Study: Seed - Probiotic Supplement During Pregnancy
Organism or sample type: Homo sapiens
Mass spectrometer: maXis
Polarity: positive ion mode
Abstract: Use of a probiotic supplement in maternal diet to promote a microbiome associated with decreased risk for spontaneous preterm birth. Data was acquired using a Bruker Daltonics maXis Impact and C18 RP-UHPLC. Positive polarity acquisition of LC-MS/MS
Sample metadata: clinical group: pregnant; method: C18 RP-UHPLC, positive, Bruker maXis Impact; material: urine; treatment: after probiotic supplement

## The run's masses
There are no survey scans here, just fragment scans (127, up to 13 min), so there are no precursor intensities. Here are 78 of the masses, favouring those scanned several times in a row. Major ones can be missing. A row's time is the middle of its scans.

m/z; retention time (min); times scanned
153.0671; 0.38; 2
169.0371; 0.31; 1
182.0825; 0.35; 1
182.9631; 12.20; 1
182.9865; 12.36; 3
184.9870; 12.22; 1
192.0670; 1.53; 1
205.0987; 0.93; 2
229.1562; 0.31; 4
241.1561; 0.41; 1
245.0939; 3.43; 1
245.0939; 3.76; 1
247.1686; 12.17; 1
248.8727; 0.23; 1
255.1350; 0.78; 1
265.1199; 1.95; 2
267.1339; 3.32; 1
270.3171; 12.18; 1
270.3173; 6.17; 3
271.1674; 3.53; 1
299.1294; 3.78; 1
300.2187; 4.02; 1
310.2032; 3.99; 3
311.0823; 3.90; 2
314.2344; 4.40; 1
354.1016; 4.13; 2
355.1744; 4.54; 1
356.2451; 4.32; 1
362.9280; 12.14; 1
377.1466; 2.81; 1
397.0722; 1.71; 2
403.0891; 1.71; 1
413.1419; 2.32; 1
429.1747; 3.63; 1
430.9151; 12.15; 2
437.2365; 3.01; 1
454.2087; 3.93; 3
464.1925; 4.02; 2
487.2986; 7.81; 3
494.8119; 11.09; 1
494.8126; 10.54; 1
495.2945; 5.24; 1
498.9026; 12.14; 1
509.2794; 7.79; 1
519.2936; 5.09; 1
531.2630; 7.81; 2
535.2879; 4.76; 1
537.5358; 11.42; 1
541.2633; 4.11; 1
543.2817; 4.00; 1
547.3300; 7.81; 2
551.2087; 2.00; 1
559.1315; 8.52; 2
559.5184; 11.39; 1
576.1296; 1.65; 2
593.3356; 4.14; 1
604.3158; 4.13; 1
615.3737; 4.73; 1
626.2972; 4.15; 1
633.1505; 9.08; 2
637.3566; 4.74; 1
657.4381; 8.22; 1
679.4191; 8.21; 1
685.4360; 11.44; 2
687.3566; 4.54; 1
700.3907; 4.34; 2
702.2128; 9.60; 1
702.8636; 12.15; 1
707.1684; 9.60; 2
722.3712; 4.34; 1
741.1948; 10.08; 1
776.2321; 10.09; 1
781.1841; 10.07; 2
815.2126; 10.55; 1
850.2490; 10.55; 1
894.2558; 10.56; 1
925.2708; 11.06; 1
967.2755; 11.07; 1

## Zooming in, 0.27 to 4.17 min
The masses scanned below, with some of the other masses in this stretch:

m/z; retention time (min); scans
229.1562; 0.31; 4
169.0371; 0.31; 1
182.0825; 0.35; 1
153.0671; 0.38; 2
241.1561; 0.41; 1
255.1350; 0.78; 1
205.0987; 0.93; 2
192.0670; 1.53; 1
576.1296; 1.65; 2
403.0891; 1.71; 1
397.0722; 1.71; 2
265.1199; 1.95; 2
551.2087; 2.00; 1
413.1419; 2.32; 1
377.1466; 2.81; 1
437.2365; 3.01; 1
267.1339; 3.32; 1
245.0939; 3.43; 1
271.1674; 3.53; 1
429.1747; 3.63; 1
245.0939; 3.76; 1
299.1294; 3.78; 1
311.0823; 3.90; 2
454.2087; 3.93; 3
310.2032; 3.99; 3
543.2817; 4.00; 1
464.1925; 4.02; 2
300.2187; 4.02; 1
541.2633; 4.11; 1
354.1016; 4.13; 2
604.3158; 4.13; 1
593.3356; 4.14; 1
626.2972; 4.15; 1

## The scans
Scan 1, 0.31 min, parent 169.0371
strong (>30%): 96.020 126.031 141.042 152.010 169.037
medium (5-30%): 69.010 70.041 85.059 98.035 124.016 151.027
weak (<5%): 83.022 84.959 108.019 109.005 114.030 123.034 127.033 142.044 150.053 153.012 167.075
Level 2: Uric acid | C5H4N4O3 | [M+H]+ | O=c1[nH]c(=O)c2[nH]c(=O)[nH]c2[nH]1.
Annotated peaks: 69.010 C2HN2O+ | 96.020 C3H2N3O+ | 98.035 C3H4N3O+ | 124.016 C4H2N3O2+ | 126.031 C4H4N3O2+ | 141.042 C4H5N4O2+ | 151.027 C5H3N4O2+ | 169.037 C5H5N4O3+ (precursor)

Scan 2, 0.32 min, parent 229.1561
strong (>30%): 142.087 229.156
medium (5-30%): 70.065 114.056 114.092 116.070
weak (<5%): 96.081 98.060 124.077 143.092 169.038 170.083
[M]+ of C11H21N2O3; best candidate, uncertain: Tmap, CC(C(=O)N1CCCC1C(=O)[O-])[N+](C)(C)C.
Annotated peaks: 70.065 C4H8N+ | 96.081 C6H10N+ | 114.056 C5H8NO2+ | 114.092 C6H12NO+ | 116.070 C5H10NO2+ | 124.077 C7H10NO+ | 142.087 C7H12NO2+ | 170.083 C8H12NO3+ | 229.156 C11H21N2O3+ (precursor)
Possible structures (probability): 0.68 Tmap, CC(C(=O)N1CCCC1C(=O)[O-])[N+](C)(C)C as [M]+ | 0.03 C[N+](C)(C)CCC(=O)N1CCCC1C(=O)O as [M]+ (in silico) | 0.29 none of these

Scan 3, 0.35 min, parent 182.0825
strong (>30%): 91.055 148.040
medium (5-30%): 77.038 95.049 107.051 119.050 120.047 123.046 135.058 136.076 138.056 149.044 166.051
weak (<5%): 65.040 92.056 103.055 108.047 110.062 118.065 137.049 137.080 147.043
Likely Tyrosine, NC(Cc1ccc(O)cc1)C(=O)O (C9H11NO3, [M+H]+). Likely class: Carboxylic acids and derivatives.
Annotated peaks: 77.038 C6H5+ phenyl | 91.055 C7H7+ benzyl/tropylium | 95.049 C6H7O+ (*c1ccc(O)cc1) | 107.051 C7H7O+ hydroxybenzyl | 110.062 C6H8NO+ | 119.050 C8H7O+ | 120.047 C7H6NO+ | 123.046 C7H7O2+ | 136.076 C8H10NO+ tyrosine immonium | 138.056 C7H8NO2+ | 148.040 C8H6NO2+ | 166.051 C8H8NO3+
Possible structures for C9H11NO3 [M+H]+ (probability): 0.72 Tyrosine, NC(Cc1ccc(O)cc1)C(=O)O | 0.28 none of these

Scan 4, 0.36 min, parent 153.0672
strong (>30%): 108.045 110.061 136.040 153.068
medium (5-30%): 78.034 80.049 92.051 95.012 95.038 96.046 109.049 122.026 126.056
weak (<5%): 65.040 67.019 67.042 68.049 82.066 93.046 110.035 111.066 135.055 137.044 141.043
C7H8N2O2, seen as [M+H]+; assigned to N1-Methyl-2-pyridone-5-carboxamide, Cn1cc(C(N)=O)ccc1=O. Likely class: Pyridines and derivatives.
Annotated peaks: 65.040 C5H5+ | 78.034 C5H4N+ | 80.049 C5H6N+ | 82.066 C5H8N+ | 92.051 C6H6N+ | 95.012 C5H3O2+ | 96.046 C5H6NO+ | 108.045 C6H6NO+ | 110.061 C6H8NO+ | 122.026 C6H4NO2+ | 126.056 C6H8NO2+ | 135.055 C7H7N2O+ | 136.040 C7H6NO2+ | 153.068 C7H9N2O2+ (precursor)
Possible structures for C7H8N2O2 [M+H]+ (probability): 0.96 N1-Methyl-2-pyridone-5-carboxamide, Cn1cc(C(N)=O)ccc1=O | 0.04 none of these

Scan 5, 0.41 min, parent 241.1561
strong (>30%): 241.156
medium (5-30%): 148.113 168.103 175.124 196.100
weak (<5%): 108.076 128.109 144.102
Ion formula probably C12H21N2O3+. This scan alone may not settle the call.
Annotated peaks: 128.109 C7H14NO+ | 144.102 C7H14NO2+ | 148.113 C10H14N+ | 168.103 C9H14NO2+ | 175.124 C11H15N2+ | 196.100 C10H14NO3+ | 241.156 C12H21N2O3+ (precursor)

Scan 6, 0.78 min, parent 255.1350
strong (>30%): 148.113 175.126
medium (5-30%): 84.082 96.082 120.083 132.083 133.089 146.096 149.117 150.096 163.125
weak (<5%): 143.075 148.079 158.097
Likely formula C12H18N2O4 ([M+H]+, ion C12H19N2O4+).
Annotated peaks: 84.082 C5H10N+ | 96.082 C6H10N+ | 120.083 C8H10N+ | 132.083 C9H10N+ | 146.096 C10H12N+ | 148.079 C9H10NO+ | 148.113 C10H14N+ | 158.097 C11H12N+ | 163.125 C10H15N2+ | 175.126 C11H15N2+

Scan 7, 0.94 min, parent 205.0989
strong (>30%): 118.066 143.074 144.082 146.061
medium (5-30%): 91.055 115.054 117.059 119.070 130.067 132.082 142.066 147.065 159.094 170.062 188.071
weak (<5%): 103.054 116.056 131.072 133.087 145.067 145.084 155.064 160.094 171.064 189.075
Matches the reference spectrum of Tryptophan. Formula C11H12N2O2, ion [M+H]+, structure [nH]1cc(CC(N)C(=O)O)c2ccccc12. Class: Organoheterocyclic compounds > Indoles and derivatives.
Annotated peaks: 91.055 C7H7+ | 115.054 C9H7+ | 118.066 C8H8N+ (*c1c[nH]c2ccccc12) | 130.067 C9H8N+ indolylmethyl (quinolinium) | 132.082 C9H10N+ (*Cc1c[nH]c2ccccc12) | 142.066 C10H8N+ | 144.082 C10H10N+ | 146.061 C9H8NO+ | 159.094 C10H11N2+ tryptophan immonium | 170.062 C11H8NO+ | 188.071 C11H10NO2+

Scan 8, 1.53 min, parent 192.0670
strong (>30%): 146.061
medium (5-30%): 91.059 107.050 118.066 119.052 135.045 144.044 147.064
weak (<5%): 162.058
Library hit: 5-hydroxyindole-3-acetic acid; C10H9NO3; [M+H]+; C(=O)(O)Cc1c[nH]c2ccc(O)cc12. Class: Indoles and derivatives.
Annotated peaks: 118.066 C8H8N+ | 146.061 C9H8NO+

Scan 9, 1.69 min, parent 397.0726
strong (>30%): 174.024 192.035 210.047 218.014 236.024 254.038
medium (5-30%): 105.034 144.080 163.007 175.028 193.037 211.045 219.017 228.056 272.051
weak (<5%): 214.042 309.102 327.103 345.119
Tentative formulas, best first: C16H17N2O8S+ 0.09. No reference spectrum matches.

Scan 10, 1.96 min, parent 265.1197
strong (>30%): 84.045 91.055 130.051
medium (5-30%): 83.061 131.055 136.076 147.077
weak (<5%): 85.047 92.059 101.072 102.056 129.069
[M+H]+, C13H16N2O4, NC(=O)CCC(NC(=O)Cc1ccccc1)C(=O)O, Phenylacetylglutamine [level 2].
Annotated peaks: 83.061 C4H7N2+ | 84.045 C4H6NO+ | 91.055 C7H7+ benzyl/tropylium | 101.072 C4H9N2O+ | 102.056 C4H8NO2+ | 129.069 C10H9+ | 130.051 C5H8NO3+ (*C(CCC(N)=O)C(=O)O) | 136.076 C8H10NO+ (*NC(=O)Cc1ccccc1) | 147.077 C5H11N2O3+ (*NC(CCC(N)=O)C(=O)O)

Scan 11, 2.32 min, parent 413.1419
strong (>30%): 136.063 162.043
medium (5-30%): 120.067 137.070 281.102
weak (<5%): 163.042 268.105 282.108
[M+H]+ of N6-Threonylcarbamoyladenosine (C15H20N6O8); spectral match. CC(O)C(NC(=O)Nc1ncnc2c1ncn2C1OC(CO)C(O)C1O)C(=O)O. Compound class: Nucleosides, nucleotides, and analogues > Purine nucleosides.
Annotated peaks: 120.067 C4H10NO3+ (*NC(C(=O)O)C(C)O) | 163.042 C9H7O3+ | 281.102 C10H13N6O4+ (*n1cnc2c(NC(=O)NC(C(=O)O)C(C)O)ncnc21)

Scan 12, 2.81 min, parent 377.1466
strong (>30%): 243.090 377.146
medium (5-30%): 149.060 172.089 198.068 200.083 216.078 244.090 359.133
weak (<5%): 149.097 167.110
[M+H]+ of Riboflavin (C17H20N4O6); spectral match. Cc1cc2nc3c(=O)[nH]c(=O)nc-3n(CC(O)C(O)C(O)CO)c2cc1C. (Pteridines and derivatives).
Annotated peaks: 172.089 C10H10N3+ | 198.068 C11H8N3O+ | 200.083 C11H10N3O+ | 359.133 C17H19N4O5+ | 377.146 C17H21N4O6+ (precursor)

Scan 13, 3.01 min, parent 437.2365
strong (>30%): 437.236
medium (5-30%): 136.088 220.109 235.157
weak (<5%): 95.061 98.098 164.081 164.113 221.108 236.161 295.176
Likely Nonaethylene glycol, OCCOCCOCCOCCOCCOCCOCCOCCOCCO (C18H38O10, [M+Na]+). Likely class: Organooxygen compounds. Another ion of the same compound would help confirm this.
Annotated peaks: 235.157 C11H23O5+ | 295.176 C13H27O7+ (*COCCOCCOCCOCCOCCOCCO) | 437.236 C18H38NaO10+ (precursor)

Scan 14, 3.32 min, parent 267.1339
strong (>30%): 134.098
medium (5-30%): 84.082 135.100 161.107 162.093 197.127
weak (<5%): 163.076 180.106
Likely formula C13H18N2O4 ([M+H]+, ion C13H19N2O4+). Likely class: Carboxylic acids and derivatives. This scan alone may not settle the call.
Annotated peaks: 84.082 C5H10N+ | 134.098 C9H12N+ | 161.107 C10H13N2+ | 162.093 C10H12NO+ | 163.076 C10H11O2+
Possible structures for C13H18N2O4 [M+H]+ (probability): 0.18 CC(=O)NC(CCCCn1cccc1C=O)C(=O)O (in silico) | 0.82 none of these

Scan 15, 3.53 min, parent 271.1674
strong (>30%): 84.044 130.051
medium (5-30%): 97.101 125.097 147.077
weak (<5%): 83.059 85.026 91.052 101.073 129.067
Likely formula C13H22N2O4 ([M+H]+, ion C13H23N2O4+). Likely class: Carboxylic acids and derivatives.
Annotated peaks: 84.044 C4H6NO+ | 97.101 C7H13+ | 125.097 C8H13O+ | 130.051 C5H8NO3+ | 147.077 C5H11N2O3+

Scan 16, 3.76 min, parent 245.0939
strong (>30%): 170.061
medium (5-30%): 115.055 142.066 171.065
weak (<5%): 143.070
Likely formula C13H12N2O3 ([M+H]+, ion C13H13N2O3+). Likely class: Carboxylic acids and derivatives.
Annotated peaks: 115.055 C9H7+ | 142.066 C10H8N+ | 170.061 C11H8NO+

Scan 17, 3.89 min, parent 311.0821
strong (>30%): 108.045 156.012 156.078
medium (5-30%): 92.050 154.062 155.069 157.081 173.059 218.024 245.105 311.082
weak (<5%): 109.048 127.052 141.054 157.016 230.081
Likely Sulfadimethoxine, COc1cc(NS(=O)(=O)c2ccc(N)cc2)nc(OC)n1 (C12H14N4O4S, [M+H]+). Likely class: Benzene and substituted derivatives.
Annotated peaks: 92.050 C6H6N+ (*c1ccc(N)cc1) | 108.045 C6H6NO+ | 154.062 C6H8N3O2+ (*Nc1cc(OC)nc(OC)n1) | 156.012 C6H6NO2S+ (*S(=O)(=O)c1ccc(N)cc1) | 156.078 C6H10N3O2+ (*Nc1cc(OC)nc(OC)n1) | 218.024 C6H8N3O4S+ (*S(=O)(=O)Nc1cc(OC)nc(OC)n1) | 245.105 C12H13N4O2+ | 311.082 C12H15N4O4S+ (precursor)
Possible structures for C12H14N4O4S [M+H]+ (probability): 0.79 Sulfadimethoxine, COc1cc(NS(=O)(=O)c2ccc(N)cc2)nc(OC)n1 | 0.09 sulphamoprine, COc1cc(OC)nc(NS(=O)(=O)c2ccc(N)cc2)n1 | 0.05 Sulfadoxine, COc1ncnc(NS(=O)(=O)c2ccc(N)cc2)c1OC | 0.07 none of these

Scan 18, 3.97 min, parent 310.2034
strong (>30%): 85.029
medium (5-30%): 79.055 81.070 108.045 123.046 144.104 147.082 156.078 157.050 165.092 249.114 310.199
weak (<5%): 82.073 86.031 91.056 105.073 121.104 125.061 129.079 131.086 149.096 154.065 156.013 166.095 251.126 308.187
Level 3: CAR 10:3 | C17H27NO4 | [M+H]+.
Annotated peaks: 79.055 C6H7+ | 81.070 C6H9+ | 85.029 C4H5O2+ | 108.045 C6H6NO+ | 121.104 C9H13+ | 123.046 C7H7O2+ | 144.104 C7H14NO2+ | 147.082 C10H11O+ | 157.050 C7H9O4+ | 165.092 C10H13O2+

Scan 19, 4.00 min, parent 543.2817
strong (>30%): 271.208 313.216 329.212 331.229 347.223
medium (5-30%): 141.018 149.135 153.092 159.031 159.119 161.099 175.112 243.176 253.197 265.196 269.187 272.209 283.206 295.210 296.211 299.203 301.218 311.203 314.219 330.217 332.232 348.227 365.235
Likely formula C27H42O11 ([M+H]+, ion C27H43O11+).
Annotated peaks: 141.018 C6H5O4+ | 149.135 C11H17+ | 153.092 C9H13O2+ | 159.031 C6H7O5+ | 159.119 C12H15+ | 161.099 C11H13O+ | 175.112 C12H15O+ | 243.176 C17H23O+ | 253.197 C19H25+ | 265.196 C20H25+ | 271.208 C19H27O+ | 283.206 C20H27O+ | 295.210 C21H27O+ | 299.203 C20H27O2+ | 301.218 C20H29O2+ | 313.216 C21H29O2+ | 329.212 C21H29O3+ | 331.229 C21H31O3+ | 347.223 C21H31O4+ | 365.235 C21H33O5+
Possible structures for C27H42O11 [M+H]+ (probability): 0.27 Cortolone-3-glucuronide, CC12CC(OC3OC(C(=O)O)C(O)C(O)C3O)CCC1CCC1C2C(=O)CC2(C)C1CCC2(O)C(O)CO | 0.10 CC12CCC(O)CC1CCC1C2C(O)CC2(C)C1CCC2(O)C(=O)COC1OC(C(=O)O)C(O)C(O)C1O | 0.09 CC12CCC(OC3OC(C(=O)O)C(O)C(O)C3O)CC1CCC1C2C(=O)CC2(C)C1CCC2(O)C(O)CO | 0.05 CC12CCC(O)CC1CCC1C2C(=O)CC2(C)C1CCC2(OC(=O)C(O)C(O)C(O)C(O)CO)C(=O)CO | 0.49 none of these

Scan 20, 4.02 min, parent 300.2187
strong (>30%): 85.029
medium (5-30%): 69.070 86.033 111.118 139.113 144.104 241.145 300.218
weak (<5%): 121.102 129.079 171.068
acylcarnitine; CAR 9:1; C16H29NO4; [M+H]+.
Annotated peaks: 69.070 C5H9+ | 85.029 C4H5O2+ | 111.118 C8H15+ | 139.113 C9H15O+ | 144.104 C7H14NO2+ | 241.145 C13H21O4+ | 300.218 C16H30NO4+ (precursor)

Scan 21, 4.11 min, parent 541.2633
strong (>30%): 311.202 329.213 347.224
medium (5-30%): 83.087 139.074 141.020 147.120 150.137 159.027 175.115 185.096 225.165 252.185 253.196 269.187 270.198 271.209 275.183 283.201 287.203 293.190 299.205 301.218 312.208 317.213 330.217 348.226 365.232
Tentatively CC12CCC(OC3OC(C(=O)O)C(O)C(O)C3O)CC1CCC1C2C(=O)CC2(C)C1CCC2(O)C(=O)CO or a related isomer (C27H40O11, [M+H]+). Likely class: Steroids and steroid derivatives.
Annotated peaks: 83.087 C6H11+ | 141.020 C6H5O4+ | 147.120 C11H15+ | 175.115 C12H15O+ | 185.096 C13H13O+ | 225.165 C17H21+ | 253.196 C19H25+ | 271.209 C19H27O+ | 275.183 C21H23+ | 287.203 C19H27O2+ | 293.190 C21H25O+ | 299.205 C20H27O2+ | 301.218 C20H29O2+ | 311.202 C21H27O2+ | 317.213 C20H29O3+ | 329.213 C21H29O3+ | 347.224 C21H31O4+ | 365.232 C21H33O5+
Possible structures for C27H40O11 [M+H]+ (probability): 0.33 CC12CCC(OC3OC(C(=O)O)C(O)C(O)C3O)CC1CCC1C2C(=O)CC2(C)C1CCC2(O)C(=O)CO | 0.23 CC12CCC(O)CC1CCC1C2C(=O)CC2(C)C1CCC2(O)C(=O)COC1OC(C(=O)O)C(O)C(O)C1O | 0.44 none of these

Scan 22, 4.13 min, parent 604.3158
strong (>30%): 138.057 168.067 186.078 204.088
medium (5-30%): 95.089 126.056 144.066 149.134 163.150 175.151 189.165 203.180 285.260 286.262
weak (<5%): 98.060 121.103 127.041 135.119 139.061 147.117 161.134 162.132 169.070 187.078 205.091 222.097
Fragments with one fitting formula: 149.134 C11H17+. Tentative formulas, best first: C29H50NO10S+ 0.24. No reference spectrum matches.

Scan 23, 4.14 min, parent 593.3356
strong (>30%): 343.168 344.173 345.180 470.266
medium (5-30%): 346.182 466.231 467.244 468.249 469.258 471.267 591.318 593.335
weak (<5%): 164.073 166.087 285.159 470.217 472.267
Likely formula C33H44N4O6 ([M+H]+, ion C33H45N4O6+). Likely class: Tetrapyrroles and derivatives.
Annotated peaks: 466.231 C26H32N3O5+ | 467.244 C28H35O6+ | 468.249 C26H34N3O5+ | 469.258 C28H37O6+ | 470.266 C26H36N3O5+ | 593.335 C33H45N4O6+ (precursor)
Possible structures for C33H44N4O6 [M+H]+ (probability): 0.12 CCC1=C(C)C(=O)NC1CC1=NC(=Cc2[nH]c(CC3NC(=O)C(CC)C3C)c(C)c2CCC(=O)O)C(CCC(=O)O)=C1C (in silico) | 0.04 CCC=C(C)C(Cc1[nH]c(C=C2N=C(CC3NC(=O)C(C)=C3CC)C(C)=C2CCC(=O)O)c(CCC(=O)O)c1C)NC=O | 0.84 none of these

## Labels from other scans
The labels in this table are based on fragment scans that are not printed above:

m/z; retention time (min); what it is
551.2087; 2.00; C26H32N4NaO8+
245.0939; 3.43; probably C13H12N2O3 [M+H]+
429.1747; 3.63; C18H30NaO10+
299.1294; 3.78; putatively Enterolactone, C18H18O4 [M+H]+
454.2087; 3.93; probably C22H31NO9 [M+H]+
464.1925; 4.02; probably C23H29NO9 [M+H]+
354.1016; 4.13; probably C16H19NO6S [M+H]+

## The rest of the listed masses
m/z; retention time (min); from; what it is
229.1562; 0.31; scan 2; tentatively Tmap, C11H21N2O3 [M]+
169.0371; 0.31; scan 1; putatively Uric acid, C5H4N4O3 [M+H]+
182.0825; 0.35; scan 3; likely Tyrosine, C9H11NO3 [M+H]+
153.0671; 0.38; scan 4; N1-Methyl-2-pyridone-5-carboxamide, C7H8N2O2 [M+H]+
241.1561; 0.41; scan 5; tentatively C12H21N2O3+
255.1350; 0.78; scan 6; probably C12H18N2O4 [M+H]+
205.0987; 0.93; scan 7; putatively Tryptophan, C11H12N2O2 [M+H]+
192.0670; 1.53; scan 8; putatively 5-hydroxyindole-3-acetic acid, C10H9NO3 [M+H]+
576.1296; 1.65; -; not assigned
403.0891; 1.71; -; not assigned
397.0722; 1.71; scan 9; not assigned
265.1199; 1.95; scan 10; putatively Phenylacetylglutamine, C13H16N2O4 [M+H]+
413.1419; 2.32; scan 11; putatively N6-Threonylcarbamoyladenosine, C15H20N6O8 [M+H]+
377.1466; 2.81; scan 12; putatively Riboflavin, C17H20N4O6 [M+H]+
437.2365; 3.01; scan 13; likely Nonaethylene glycol, C18H38O10 [M+Na]+, usually a lab contaminant
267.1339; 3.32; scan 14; probably C13H18N2O4 [M+H]+
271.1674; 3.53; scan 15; probably C13H22N2O4 [M+H]+
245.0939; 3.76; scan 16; probably C13H12N2O3 [M+H]+
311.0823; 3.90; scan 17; likely Sulfadimethoxine, C12H14N4O4S [M+H]+, often an added standard
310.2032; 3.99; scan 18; CAR 10:3, C17H27NO4 [M+H]+
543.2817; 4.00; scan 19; probably C27H42O11 [M+H]+
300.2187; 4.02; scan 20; CAR 9:1, C16H29NO4 [M+H]+
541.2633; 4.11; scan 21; tentatively CC12CCC(OC3OC(C(=O)O)C(O)C(O)C3O)CC1CCC1C2C(=O)CC2(C)C1CCC2(O)C(=O)CO or an isomer, C27H40O11 [M+H]+
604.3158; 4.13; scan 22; not assigned
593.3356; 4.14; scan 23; probably C33H44N4O6 [M+H]+
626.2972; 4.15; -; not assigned